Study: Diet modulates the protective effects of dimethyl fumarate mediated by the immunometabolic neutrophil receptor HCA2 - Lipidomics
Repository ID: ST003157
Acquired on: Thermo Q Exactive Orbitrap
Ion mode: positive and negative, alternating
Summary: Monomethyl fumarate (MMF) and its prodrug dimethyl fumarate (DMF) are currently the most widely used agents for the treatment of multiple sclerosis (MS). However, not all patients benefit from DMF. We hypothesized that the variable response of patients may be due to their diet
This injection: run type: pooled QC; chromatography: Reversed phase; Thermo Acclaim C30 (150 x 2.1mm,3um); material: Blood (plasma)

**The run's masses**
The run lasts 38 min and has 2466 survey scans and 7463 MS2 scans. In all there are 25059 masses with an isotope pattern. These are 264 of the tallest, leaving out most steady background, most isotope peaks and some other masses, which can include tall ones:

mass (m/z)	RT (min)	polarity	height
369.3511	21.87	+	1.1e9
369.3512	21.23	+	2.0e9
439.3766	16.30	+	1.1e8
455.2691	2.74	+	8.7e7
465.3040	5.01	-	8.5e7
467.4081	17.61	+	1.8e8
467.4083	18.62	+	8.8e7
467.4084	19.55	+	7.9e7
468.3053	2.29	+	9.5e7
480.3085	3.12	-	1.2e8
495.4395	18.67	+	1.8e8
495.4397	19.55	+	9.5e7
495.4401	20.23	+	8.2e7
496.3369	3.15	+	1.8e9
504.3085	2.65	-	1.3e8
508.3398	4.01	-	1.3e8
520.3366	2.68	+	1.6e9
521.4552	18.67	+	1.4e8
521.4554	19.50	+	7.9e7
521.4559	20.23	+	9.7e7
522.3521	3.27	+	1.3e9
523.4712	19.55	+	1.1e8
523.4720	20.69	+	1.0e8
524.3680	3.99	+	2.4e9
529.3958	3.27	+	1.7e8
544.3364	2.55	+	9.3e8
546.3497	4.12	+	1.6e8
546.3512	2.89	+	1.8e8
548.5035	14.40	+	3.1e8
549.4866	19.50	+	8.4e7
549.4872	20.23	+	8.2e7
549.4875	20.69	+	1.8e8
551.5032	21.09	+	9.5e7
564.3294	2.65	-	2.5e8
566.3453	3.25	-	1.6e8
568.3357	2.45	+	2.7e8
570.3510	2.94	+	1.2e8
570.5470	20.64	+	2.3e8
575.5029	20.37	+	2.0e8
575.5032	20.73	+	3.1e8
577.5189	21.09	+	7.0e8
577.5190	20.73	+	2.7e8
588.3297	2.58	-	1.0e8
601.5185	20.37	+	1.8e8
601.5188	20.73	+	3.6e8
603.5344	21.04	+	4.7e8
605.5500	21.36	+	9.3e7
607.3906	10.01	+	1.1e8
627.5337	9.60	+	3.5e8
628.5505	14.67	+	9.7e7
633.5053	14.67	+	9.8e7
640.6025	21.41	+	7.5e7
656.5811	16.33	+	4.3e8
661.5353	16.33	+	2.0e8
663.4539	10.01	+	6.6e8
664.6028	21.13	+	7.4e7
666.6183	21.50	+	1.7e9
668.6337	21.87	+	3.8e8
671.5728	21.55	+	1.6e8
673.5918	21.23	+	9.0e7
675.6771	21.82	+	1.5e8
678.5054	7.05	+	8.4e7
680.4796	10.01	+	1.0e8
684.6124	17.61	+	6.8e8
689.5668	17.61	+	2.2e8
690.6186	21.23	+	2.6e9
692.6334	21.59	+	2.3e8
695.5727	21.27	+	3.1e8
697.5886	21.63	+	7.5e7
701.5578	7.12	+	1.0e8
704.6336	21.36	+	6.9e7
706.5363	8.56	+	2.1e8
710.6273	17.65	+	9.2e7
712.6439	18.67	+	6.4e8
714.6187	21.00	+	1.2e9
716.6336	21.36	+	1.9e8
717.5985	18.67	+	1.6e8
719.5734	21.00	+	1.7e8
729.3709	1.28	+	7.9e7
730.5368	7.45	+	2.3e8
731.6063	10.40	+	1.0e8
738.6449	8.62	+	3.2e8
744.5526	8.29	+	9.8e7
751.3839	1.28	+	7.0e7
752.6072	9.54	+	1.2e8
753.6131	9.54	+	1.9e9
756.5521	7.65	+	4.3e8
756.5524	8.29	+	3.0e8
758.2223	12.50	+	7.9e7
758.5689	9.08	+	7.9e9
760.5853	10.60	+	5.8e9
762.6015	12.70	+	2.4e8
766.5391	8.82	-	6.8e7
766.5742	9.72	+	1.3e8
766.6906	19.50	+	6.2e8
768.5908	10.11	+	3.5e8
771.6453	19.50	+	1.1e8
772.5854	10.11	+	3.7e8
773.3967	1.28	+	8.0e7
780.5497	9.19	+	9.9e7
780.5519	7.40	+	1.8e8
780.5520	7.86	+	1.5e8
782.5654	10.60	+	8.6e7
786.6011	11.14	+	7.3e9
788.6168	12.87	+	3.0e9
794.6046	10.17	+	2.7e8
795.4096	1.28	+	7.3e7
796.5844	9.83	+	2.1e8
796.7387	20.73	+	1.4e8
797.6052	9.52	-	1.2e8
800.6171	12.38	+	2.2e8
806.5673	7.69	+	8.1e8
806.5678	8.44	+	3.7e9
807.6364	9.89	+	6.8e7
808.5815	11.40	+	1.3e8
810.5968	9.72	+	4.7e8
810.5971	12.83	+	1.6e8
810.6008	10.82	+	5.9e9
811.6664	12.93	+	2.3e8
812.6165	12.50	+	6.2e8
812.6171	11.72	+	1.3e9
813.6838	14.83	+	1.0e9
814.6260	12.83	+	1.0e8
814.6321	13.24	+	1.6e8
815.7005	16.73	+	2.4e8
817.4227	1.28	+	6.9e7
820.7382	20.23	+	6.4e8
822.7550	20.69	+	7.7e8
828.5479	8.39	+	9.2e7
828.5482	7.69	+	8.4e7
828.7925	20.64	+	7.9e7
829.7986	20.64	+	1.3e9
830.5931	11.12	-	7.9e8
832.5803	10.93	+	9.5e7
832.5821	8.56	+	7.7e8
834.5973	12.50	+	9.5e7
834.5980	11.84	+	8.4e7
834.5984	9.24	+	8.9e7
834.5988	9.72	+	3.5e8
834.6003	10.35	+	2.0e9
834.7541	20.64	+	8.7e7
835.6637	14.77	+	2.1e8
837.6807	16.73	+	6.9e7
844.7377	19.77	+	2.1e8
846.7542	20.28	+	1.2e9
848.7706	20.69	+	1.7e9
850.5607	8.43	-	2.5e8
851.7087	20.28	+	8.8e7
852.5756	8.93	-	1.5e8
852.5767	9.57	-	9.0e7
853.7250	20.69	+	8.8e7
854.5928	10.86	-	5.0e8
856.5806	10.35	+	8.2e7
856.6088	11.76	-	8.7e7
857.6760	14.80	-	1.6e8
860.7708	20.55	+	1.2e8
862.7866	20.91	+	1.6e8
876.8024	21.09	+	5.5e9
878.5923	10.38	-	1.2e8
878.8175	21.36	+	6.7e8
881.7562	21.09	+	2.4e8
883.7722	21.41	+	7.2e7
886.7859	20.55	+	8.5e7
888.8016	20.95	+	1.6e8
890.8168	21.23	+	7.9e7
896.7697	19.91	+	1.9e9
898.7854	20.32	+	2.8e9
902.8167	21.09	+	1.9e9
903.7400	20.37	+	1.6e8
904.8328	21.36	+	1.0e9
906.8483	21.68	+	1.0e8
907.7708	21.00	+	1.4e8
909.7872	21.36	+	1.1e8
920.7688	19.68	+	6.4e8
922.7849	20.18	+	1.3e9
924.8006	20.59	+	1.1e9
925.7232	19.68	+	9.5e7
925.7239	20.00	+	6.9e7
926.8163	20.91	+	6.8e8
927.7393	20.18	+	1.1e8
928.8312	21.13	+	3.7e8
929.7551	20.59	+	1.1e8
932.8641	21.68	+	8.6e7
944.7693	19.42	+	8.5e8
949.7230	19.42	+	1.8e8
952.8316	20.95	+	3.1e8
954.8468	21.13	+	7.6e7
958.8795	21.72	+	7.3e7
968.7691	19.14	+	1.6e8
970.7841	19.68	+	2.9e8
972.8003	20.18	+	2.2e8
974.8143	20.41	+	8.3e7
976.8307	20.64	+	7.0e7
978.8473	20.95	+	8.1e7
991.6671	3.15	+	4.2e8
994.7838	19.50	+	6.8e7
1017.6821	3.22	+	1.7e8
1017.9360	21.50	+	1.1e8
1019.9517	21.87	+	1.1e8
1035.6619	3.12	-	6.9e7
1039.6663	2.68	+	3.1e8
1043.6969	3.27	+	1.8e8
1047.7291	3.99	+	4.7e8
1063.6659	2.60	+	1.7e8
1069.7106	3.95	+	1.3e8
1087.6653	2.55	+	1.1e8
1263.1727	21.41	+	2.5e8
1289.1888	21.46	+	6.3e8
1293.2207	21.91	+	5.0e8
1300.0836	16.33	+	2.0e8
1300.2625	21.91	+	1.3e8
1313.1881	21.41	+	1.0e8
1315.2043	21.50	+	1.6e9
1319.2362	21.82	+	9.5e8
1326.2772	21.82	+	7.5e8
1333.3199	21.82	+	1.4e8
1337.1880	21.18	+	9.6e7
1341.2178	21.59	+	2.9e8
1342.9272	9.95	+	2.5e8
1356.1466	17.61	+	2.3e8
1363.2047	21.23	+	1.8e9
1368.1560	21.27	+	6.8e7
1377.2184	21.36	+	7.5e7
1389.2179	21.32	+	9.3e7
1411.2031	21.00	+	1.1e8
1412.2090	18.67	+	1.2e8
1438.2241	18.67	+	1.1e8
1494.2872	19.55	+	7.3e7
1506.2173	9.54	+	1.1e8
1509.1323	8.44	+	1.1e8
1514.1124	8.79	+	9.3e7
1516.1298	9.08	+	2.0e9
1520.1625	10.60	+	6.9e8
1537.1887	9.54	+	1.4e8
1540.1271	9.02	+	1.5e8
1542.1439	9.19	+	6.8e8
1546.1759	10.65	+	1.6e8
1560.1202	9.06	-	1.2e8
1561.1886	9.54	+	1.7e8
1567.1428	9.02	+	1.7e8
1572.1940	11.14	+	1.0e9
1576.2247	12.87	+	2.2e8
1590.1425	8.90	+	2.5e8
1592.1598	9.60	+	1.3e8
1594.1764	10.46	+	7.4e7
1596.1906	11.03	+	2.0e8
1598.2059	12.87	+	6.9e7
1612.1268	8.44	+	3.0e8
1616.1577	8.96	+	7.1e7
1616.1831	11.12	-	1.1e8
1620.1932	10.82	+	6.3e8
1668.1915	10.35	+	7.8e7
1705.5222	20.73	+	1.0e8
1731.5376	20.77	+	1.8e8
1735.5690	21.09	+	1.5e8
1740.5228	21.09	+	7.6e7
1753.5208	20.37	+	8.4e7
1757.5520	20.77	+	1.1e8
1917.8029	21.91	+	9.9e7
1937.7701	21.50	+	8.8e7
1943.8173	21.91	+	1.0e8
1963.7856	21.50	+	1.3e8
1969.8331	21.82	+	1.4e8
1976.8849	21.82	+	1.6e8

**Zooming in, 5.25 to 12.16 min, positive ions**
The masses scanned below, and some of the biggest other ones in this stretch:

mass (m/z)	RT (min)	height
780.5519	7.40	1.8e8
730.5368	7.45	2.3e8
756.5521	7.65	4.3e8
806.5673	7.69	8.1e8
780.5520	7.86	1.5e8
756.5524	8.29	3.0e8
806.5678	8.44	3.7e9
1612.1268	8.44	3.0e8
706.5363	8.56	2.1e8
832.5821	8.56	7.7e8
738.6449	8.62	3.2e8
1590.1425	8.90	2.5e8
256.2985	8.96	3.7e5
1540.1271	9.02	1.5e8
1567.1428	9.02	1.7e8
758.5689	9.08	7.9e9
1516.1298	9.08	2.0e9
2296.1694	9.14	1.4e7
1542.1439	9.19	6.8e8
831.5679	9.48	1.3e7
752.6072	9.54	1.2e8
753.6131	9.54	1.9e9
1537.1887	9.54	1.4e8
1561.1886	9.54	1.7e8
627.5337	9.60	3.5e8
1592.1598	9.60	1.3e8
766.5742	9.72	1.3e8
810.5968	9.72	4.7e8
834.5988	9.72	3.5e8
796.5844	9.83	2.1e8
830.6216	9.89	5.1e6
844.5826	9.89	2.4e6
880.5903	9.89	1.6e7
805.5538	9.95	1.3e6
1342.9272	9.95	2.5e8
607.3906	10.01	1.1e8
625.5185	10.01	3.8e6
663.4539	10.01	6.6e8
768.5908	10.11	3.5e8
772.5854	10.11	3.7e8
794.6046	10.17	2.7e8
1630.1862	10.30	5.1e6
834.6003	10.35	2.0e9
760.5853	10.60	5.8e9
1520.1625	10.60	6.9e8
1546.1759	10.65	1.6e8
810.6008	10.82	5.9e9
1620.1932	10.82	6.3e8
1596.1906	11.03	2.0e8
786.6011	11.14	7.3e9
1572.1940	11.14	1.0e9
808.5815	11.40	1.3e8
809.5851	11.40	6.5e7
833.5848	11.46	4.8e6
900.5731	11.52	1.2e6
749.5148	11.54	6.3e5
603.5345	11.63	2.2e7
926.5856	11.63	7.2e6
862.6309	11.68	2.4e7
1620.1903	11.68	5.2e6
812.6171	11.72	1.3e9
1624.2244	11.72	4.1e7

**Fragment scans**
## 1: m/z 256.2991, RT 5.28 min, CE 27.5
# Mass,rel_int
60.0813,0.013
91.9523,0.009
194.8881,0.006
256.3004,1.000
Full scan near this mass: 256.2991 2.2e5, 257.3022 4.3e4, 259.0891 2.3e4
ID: Ion formula C17H38N+; adduct and structure open.

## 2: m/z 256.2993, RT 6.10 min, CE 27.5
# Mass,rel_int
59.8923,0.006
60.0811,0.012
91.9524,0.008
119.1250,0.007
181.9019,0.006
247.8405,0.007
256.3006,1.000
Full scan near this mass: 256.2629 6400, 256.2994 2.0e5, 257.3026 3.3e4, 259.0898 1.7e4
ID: Ion formula C17H38N+; adduct and structure open.

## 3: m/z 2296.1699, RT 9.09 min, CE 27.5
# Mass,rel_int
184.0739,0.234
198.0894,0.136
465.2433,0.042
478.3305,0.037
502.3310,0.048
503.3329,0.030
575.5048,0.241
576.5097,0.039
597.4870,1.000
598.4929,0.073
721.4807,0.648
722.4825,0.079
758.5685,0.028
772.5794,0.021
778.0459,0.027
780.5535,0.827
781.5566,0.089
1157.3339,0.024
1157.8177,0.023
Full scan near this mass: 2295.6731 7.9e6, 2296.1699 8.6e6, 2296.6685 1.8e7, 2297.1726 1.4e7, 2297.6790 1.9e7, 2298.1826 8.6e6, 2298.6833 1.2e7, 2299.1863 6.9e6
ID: Likely multiply charged ion. Another ion of the same compound would help confirm this. The spectrum may be mixed.

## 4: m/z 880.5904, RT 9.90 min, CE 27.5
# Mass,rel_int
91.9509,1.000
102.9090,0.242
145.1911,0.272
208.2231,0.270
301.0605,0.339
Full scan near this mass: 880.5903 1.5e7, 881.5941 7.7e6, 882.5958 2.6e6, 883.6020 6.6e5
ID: Ion formula probably C45H87NO13P+. A better scan would help confirm this. Some main peaks are unassigned, so the spectrum may be mixed.

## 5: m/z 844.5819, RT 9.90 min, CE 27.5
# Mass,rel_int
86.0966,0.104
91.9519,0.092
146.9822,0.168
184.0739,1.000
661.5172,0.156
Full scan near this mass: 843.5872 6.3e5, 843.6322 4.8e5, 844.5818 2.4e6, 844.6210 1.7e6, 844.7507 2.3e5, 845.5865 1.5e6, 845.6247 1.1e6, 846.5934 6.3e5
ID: Ion formula probably C49H83NO8P+.
Peaks:
184.0739 C5H15NO4P+
86.0966 C5H12N+

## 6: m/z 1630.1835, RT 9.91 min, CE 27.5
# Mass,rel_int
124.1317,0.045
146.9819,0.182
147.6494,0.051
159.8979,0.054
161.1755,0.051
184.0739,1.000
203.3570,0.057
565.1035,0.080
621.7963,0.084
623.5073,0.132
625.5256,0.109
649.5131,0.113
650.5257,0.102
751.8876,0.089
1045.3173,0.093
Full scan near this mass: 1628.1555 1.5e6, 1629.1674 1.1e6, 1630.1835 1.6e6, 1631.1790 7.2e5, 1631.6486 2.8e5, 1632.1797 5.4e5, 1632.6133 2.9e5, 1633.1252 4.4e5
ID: A weak lead: PC O-36:2;O2, C44H86NO9P, [2M+Na]+. Another ion of the same compound would help confirm this.
Peaks:
146.9819 C2H5NaO4P+

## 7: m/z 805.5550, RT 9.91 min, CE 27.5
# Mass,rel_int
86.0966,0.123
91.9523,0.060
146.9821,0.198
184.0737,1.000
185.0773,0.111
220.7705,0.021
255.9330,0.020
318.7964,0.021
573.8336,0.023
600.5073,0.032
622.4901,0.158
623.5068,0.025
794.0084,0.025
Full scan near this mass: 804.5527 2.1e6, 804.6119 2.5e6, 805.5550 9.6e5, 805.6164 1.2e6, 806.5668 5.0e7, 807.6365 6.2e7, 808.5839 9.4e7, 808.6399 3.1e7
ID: Likely the lipid PC 38:7 (C46H78NO8P, [M+H]+). The selected precursor is its M+1 isotope peak. The spectrum may be mixed.

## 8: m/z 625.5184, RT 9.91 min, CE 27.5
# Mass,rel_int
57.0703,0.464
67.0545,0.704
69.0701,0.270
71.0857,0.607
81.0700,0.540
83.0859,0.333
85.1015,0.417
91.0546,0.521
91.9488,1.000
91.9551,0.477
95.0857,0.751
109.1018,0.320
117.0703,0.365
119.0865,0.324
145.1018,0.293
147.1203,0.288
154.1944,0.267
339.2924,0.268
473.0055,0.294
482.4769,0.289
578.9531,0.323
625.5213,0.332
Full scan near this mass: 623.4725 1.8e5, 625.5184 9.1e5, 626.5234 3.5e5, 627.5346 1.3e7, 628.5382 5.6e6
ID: Ion formula C41H69O4+; adduct and structure open. Class: Glycerolipids. A better scan would help confirm this.
Peaks:
625.5213 precursor
339.2924 C21H39O3+
145.1018 C11H13+
119.0865 C9H11+
117.0703 C9H9+
109.1018 C8H13+
95.0857 C7H11+
91.0546 C7H7+
85.1015 C6H13+
83.0859 C6H11+
81.0700 C6H9+
71.0857 C5H11+
69.0701 C5H9+
67.0545 C5H7+
57.0703 C4H9+

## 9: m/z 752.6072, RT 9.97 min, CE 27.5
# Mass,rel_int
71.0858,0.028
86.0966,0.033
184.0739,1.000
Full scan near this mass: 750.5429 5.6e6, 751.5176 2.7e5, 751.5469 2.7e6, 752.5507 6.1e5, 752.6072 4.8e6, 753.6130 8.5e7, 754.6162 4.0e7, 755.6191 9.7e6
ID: No formula scored well. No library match.

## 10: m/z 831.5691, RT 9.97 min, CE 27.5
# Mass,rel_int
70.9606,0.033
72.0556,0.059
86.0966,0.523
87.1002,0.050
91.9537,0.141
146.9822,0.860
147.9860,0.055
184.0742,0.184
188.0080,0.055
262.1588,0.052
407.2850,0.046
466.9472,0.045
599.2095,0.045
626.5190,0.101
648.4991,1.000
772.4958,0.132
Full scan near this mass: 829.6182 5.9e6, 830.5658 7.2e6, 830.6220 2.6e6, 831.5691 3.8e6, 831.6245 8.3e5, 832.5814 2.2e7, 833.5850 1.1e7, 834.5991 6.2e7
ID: Likely the lipid PC 38:5 (C46H82NO8P, [M+Na]+). The selected precursor is its M+1 isotope peak.

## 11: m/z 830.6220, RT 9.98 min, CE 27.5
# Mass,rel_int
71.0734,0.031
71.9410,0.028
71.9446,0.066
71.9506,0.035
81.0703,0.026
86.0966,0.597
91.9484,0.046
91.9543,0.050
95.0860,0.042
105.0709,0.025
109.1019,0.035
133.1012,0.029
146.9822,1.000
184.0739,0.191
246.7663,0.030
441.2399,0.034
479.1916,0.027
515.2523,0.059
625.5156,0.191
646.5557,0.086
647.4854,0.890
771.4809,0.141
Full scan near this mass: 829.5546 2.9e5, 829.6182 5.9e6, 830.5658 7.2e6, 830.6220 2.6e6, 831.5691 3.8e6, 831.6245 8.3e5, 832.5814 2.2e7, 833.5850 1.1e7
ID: [M+Na]+ of SM 42:5;O2, C47H87N2O6P. The selected precursor is its M+1 isotope peak. The spectrum may be mixed.

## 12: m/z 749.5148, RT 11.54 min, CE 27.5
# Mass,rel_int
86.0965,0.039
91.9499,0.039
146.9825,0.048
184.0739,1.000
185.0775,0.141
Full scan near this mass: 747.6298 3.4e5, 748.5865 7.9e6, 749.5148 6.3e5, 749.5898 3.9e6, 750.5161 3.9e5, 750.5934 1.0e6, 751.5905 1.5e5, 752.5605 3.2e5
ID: A weak lead: SM 37:7;O3, C42H73N2O7P, [M+H]+. The spectrum may be mixed.
Peaks:
184.0739 C5H15NO4P+

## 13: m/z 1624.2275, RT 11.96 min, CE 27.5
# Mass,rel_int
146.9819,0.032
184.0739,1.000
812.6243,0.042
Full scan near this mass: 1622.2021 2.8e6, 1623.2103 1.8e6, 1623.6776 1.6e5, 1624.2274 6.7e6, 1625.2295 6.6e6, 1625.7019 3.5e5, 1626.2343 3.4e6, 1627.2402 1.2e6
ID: Likely the lipid PC 38:3 (C46H86NO8P, [2M+H]+). Another ion of the same compound would help confirm this.
Peaks:
184.0739 C5H15NO4P+

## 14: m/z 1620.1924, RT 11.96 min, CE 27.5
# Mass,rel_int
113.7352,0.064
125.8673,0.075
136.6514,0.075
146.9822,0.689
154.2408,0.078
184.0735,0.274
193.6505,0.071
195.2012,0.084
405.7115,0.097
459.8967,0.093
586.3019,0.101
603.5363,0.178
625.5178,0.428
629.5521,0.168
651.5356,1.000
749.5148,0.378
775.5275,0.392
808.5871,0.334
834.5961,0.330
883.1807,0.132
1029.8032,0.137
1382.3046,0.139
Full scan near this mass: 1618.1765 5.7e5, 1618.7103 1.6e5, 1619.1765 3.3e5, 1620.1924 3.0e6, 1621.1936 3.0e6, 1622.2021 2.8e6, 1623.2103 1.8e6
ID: Ion formula C92H169N2O16P2+; adduct and structure open. Another ion of the same compound would help confirm this. Some main peaks are unassigned, so the spectrum may be mixed.

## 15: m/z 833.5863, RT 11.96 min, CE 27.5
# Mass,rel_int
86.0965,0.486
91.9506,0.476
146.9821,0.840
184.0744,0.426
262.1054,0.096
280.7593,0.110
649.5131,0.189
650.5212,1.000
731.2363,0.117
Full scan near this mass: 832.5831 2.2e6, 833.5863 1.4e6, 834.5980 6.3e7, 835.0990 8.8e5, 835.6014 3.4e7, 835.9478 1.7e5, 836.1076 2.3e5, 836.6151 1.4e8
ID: [M+Na]+ of PC 38:4, C46H84NO8P. The selected precursor is its M+1 isotope peak.

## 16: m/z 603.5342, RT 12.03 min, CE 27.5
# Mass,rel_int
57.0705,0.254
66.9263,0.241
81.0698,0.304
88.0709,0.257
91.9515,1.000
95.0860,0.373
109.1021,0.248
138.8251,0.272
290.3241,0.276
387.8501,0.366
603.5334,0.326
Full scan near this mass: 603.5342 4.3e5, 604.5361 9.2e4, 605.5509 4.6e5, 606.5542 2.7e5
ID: Ion formula probably C39H71O4+. Some main peaks are unassigned, so the spectrum may be mixed.

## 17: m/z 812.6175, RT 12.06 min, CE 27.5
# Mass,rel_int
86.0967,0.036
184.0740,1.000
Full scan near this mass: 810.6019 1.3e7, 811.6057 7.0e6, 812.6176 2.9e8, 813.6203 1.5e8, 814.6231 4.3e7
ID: Elutes with scan 13, and the two masses fit one molecule, C46H86NO8P, as [2M+H]+ there and [M+H]+ here. [M+H]+ of PC 38:3, C46H86NO8P.
Peaks:
184.0740 C5H15NO4P+

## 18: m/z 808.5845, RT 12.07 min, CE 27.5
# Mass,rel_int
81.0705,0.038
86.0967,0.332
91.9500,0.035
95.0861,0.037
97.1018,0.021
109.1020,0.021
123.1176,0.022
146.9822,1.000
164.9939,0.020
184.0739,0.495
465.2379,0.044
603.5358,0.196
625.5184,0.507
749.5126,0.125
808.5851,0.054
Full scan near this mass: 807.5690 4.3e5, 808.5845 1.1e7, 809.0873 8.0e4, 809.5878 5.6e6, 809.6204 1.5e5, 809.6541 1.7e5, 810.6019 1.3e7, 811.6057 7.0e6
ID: Likely formula C44H84NO8P ([M+Na]+, ion C44H84NNaO8P+). Class: Glycerophospholipids.
Peaks:
808.5851 precursor
749.5126 C41H75NaO8P+ (loss of C3H9N)
465.2379 C23H39NaO6P+
146.9822 C2H5NaO4P+
86.0967 C5H12N+

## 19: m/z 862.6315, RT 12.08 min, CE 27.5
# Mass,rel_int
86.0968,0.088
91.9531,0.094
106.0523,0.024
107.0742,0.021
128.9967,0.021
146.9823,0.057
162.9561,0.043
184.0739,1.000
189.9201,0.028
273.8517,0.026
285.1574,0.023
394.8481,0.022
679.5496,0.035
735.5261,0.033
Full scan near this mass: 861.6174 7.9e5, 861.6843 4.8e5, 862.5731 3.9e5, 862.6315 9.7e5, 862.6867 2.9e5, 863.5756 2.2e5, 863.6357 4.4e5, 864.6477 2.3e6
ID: Likely formula C50H88NO8P ([M+H]+, ion C50H89NO8P+).
Peaks:
184.0739 C5H15NO4P+
86.0968 C5H12N+

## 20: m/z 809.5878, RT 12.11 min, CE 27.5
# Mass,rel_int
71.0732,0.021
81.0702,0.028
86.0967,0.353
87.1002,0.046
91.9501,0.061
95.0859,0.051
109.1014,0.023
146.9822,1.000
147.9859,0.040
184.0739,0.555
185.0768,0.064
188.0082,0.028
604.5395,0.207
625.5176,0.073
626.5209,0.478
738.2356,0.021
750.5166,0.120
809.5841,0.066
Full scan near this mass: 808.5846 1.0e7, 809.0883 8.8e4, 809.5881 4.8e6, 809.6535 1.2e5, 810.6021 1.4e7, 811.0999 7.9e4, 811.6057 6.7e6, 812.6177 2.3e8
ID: A weak lead: PC 36:2, C44H84NO8P, [M+Na]+. The selected precursor is its M+1 isotope peak.

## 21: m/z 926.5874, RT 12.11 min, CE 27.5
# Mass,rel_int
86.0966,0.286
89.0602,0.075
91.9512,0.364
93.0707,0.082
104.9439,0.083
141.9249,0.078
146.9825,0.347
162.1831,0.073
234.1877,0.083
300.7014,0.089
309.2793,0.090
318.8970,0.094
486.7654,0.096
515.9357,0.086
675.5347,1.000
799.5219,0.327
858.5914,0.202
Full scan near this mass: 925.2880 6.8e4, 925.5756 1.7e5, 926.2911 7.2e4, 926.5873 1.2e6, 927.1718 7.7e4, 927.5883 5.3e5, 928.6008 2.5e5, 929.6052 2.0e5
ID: Small ions: 93.0707 C7H9+, 89.0602 C4H9O2+, 86.0966 C5H12N+. No formula scored well. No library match.

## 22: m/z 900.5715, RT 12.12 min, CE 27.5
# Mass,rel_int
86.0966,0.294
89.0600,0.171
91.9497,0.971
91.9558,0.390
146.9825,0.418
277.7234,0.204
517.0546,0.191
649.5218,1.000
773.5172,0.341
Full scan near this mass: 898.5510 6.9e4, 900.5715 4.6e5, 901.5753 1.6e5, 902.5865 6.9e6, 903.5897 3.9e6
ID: Small ions: 89.0600 C4H9O2+, 86.0966 C5H12N+. No formula scored well. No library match.

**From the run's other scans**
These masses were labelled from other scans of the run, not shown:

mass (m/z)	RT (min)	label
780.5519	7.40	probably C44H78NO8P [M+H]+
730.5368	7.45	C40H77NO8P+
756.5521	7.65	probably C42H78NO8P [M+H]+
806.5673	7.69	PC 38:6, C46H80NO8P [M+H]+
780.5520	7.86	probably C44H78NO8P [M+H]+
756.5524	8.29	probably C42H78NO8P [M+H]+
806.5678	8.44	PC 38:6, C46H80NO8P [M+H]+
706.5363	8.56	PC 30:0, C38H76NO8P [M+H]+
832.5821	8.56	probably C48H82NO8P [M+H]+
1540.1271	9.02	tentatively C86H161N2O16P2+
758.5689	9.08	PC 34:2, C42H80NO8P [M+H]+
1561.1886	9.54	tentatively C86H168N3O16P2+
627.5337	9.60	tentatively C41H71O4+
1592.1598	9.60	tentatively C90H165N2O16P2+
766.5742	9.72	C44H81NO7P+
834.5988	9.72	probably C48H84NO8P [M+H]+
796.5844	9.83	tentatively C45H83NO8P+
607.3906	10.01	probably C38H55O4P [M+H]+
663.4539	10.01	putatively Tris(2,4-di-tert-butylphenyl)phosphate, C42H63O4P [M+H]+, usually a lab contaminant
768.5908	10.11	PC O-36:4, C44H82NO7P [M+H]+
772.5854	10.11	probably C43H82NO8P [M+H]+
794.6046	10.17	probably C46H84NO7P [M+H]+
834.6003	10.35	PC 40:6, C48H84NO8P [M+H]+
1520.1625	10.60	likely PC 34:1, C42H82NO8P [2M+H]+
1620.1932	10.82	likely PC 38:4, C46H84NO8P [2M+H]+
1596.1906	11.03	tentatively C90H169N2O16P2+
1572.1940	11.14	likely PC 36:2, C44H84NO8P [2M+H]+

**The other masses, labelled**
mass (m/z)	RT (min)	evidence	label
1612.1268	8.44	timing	probably [2M+H]+ of the molecule that gives 806.5678 (PC 38:6)
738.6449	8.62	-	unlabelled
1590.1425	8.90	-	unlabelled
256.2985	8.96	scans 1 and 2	probably C17H38N+
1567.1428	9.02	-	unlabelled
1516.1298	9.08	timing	probably [2M+H]+ of the molecule that gives 758.5689 (PC 34:2)
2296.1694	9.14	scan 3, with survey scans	probably an isotope peak of 2295.6750
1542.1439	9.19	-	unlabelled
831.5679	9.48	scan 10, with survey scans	probably an isotope peak of 830.5649
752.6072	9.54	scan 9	unlabelled
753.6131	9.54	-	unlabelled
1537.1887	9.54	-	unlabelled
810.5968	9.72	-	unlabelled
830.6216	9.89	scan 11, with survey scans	probably an isotope peak of 829.6180
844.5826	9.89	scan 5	tentatively C49H83NO8P+
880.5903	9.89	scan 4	tentatively C45H87NO13P+ (the spectrum may be mixed)
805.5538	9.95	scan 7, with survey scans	probably an isotope peak of 804.5523
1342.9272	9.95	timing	probably [2M+NH4]+ of the molecule that gives 663.4539 (putatively Tris(2,4-di-tert-butylphenyl)phosphate), usually a lab contaminant
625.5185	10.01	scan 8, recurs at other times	probably C41H69O4+ (perhaps background, or a peak's tail)
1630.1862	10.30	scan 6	tentatively PC O-36:2;O2, C44H86NO9P [2M+Na]+
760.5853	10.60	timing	probably [M+H]+ of the molecule that gives 1520.1625 (likely PC 34:1)
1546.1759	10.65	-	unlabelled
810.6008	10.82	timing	probably [M+H]+ of the molecule that gives 1620.1932 (likely PC 38:4)
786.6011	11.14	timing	probably [M+H]+ of the molecule that gives 1572.1940 (likely PC 36:2)
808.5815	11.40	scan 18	probably C44H84NO8P [M+Na]+
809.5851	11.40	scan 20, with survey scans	probably an isotope peak of 808.5815
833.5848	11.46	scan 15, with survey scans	probably an isotope peak of 832.5811
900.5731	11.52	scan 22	unlabelled
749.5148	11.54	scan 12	tentatively SM 37:7;O3, C42H73N2O7P [M+H]+ (the spectrum may be mixed)
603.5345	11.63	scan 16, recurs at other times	tentatively C39H71O4+ (the spectrum may be mixed) (perhaps background, or a peak's tail)
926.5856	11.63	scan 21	unlabelled
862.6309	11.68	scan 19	probably C50H88NO8P [M+H]+
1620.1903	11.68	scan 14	probably C92H169N2O16P2+ (the spectrum may be mixed)
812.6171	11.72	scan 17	PC 38:3, C46H86NO8P [M+H]+
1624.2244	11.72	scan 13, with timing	probably [2M+H]+ of the molecule that gives 812.6171 (PC 38:3)

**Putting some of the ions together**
- At 8.44 min, 2 masses probably come from one molecule, PC 38:6 (C46H80NO8P): 806.5678 [M+H]+ and 1612.1268 [2M+H]+.
- At 9.08 min, 2 masses probably come from one molecule, PC 34:2 (C42H80NO8P): 758.5689 [M+H]+ and 1516.1298 [2M+H]+.
- At 10.01 min, 2 masses probably come from one molecule, putatively Tris(2,4-di-tert-butylphenyl)phosphate (C42H63O4P), usually a lab contaminant: 663.4539 [M+H]+ and 1342.9272 [2M+NH4]+.
- At 10.60 min, 2 masses probably come from one molecule, likely PC 34:1 (C42H82NO8P): 1520.1625 [2M+H]+ and 760.5853 [M+H]+.
- At 10.82 min, 2 masses probably come from one molecule, likely PC 38:4 (C46H84NO8P): 1620.1932 [2M+H]+ and 810.6008 [M+H]+.
- At 11.14 min, 2 masses probably come from one molecule, likely PC 36:2 (C44H84NO8P): 1572.1940 [2M+H]+ and 786.6011 [M+H]+.
- At 11.72 min, 2 masses probably come from one molecule, PC 38:3 (C46H86NO8P): 812.6171 [M+H]+ and 1624.2244 [2M+H]+.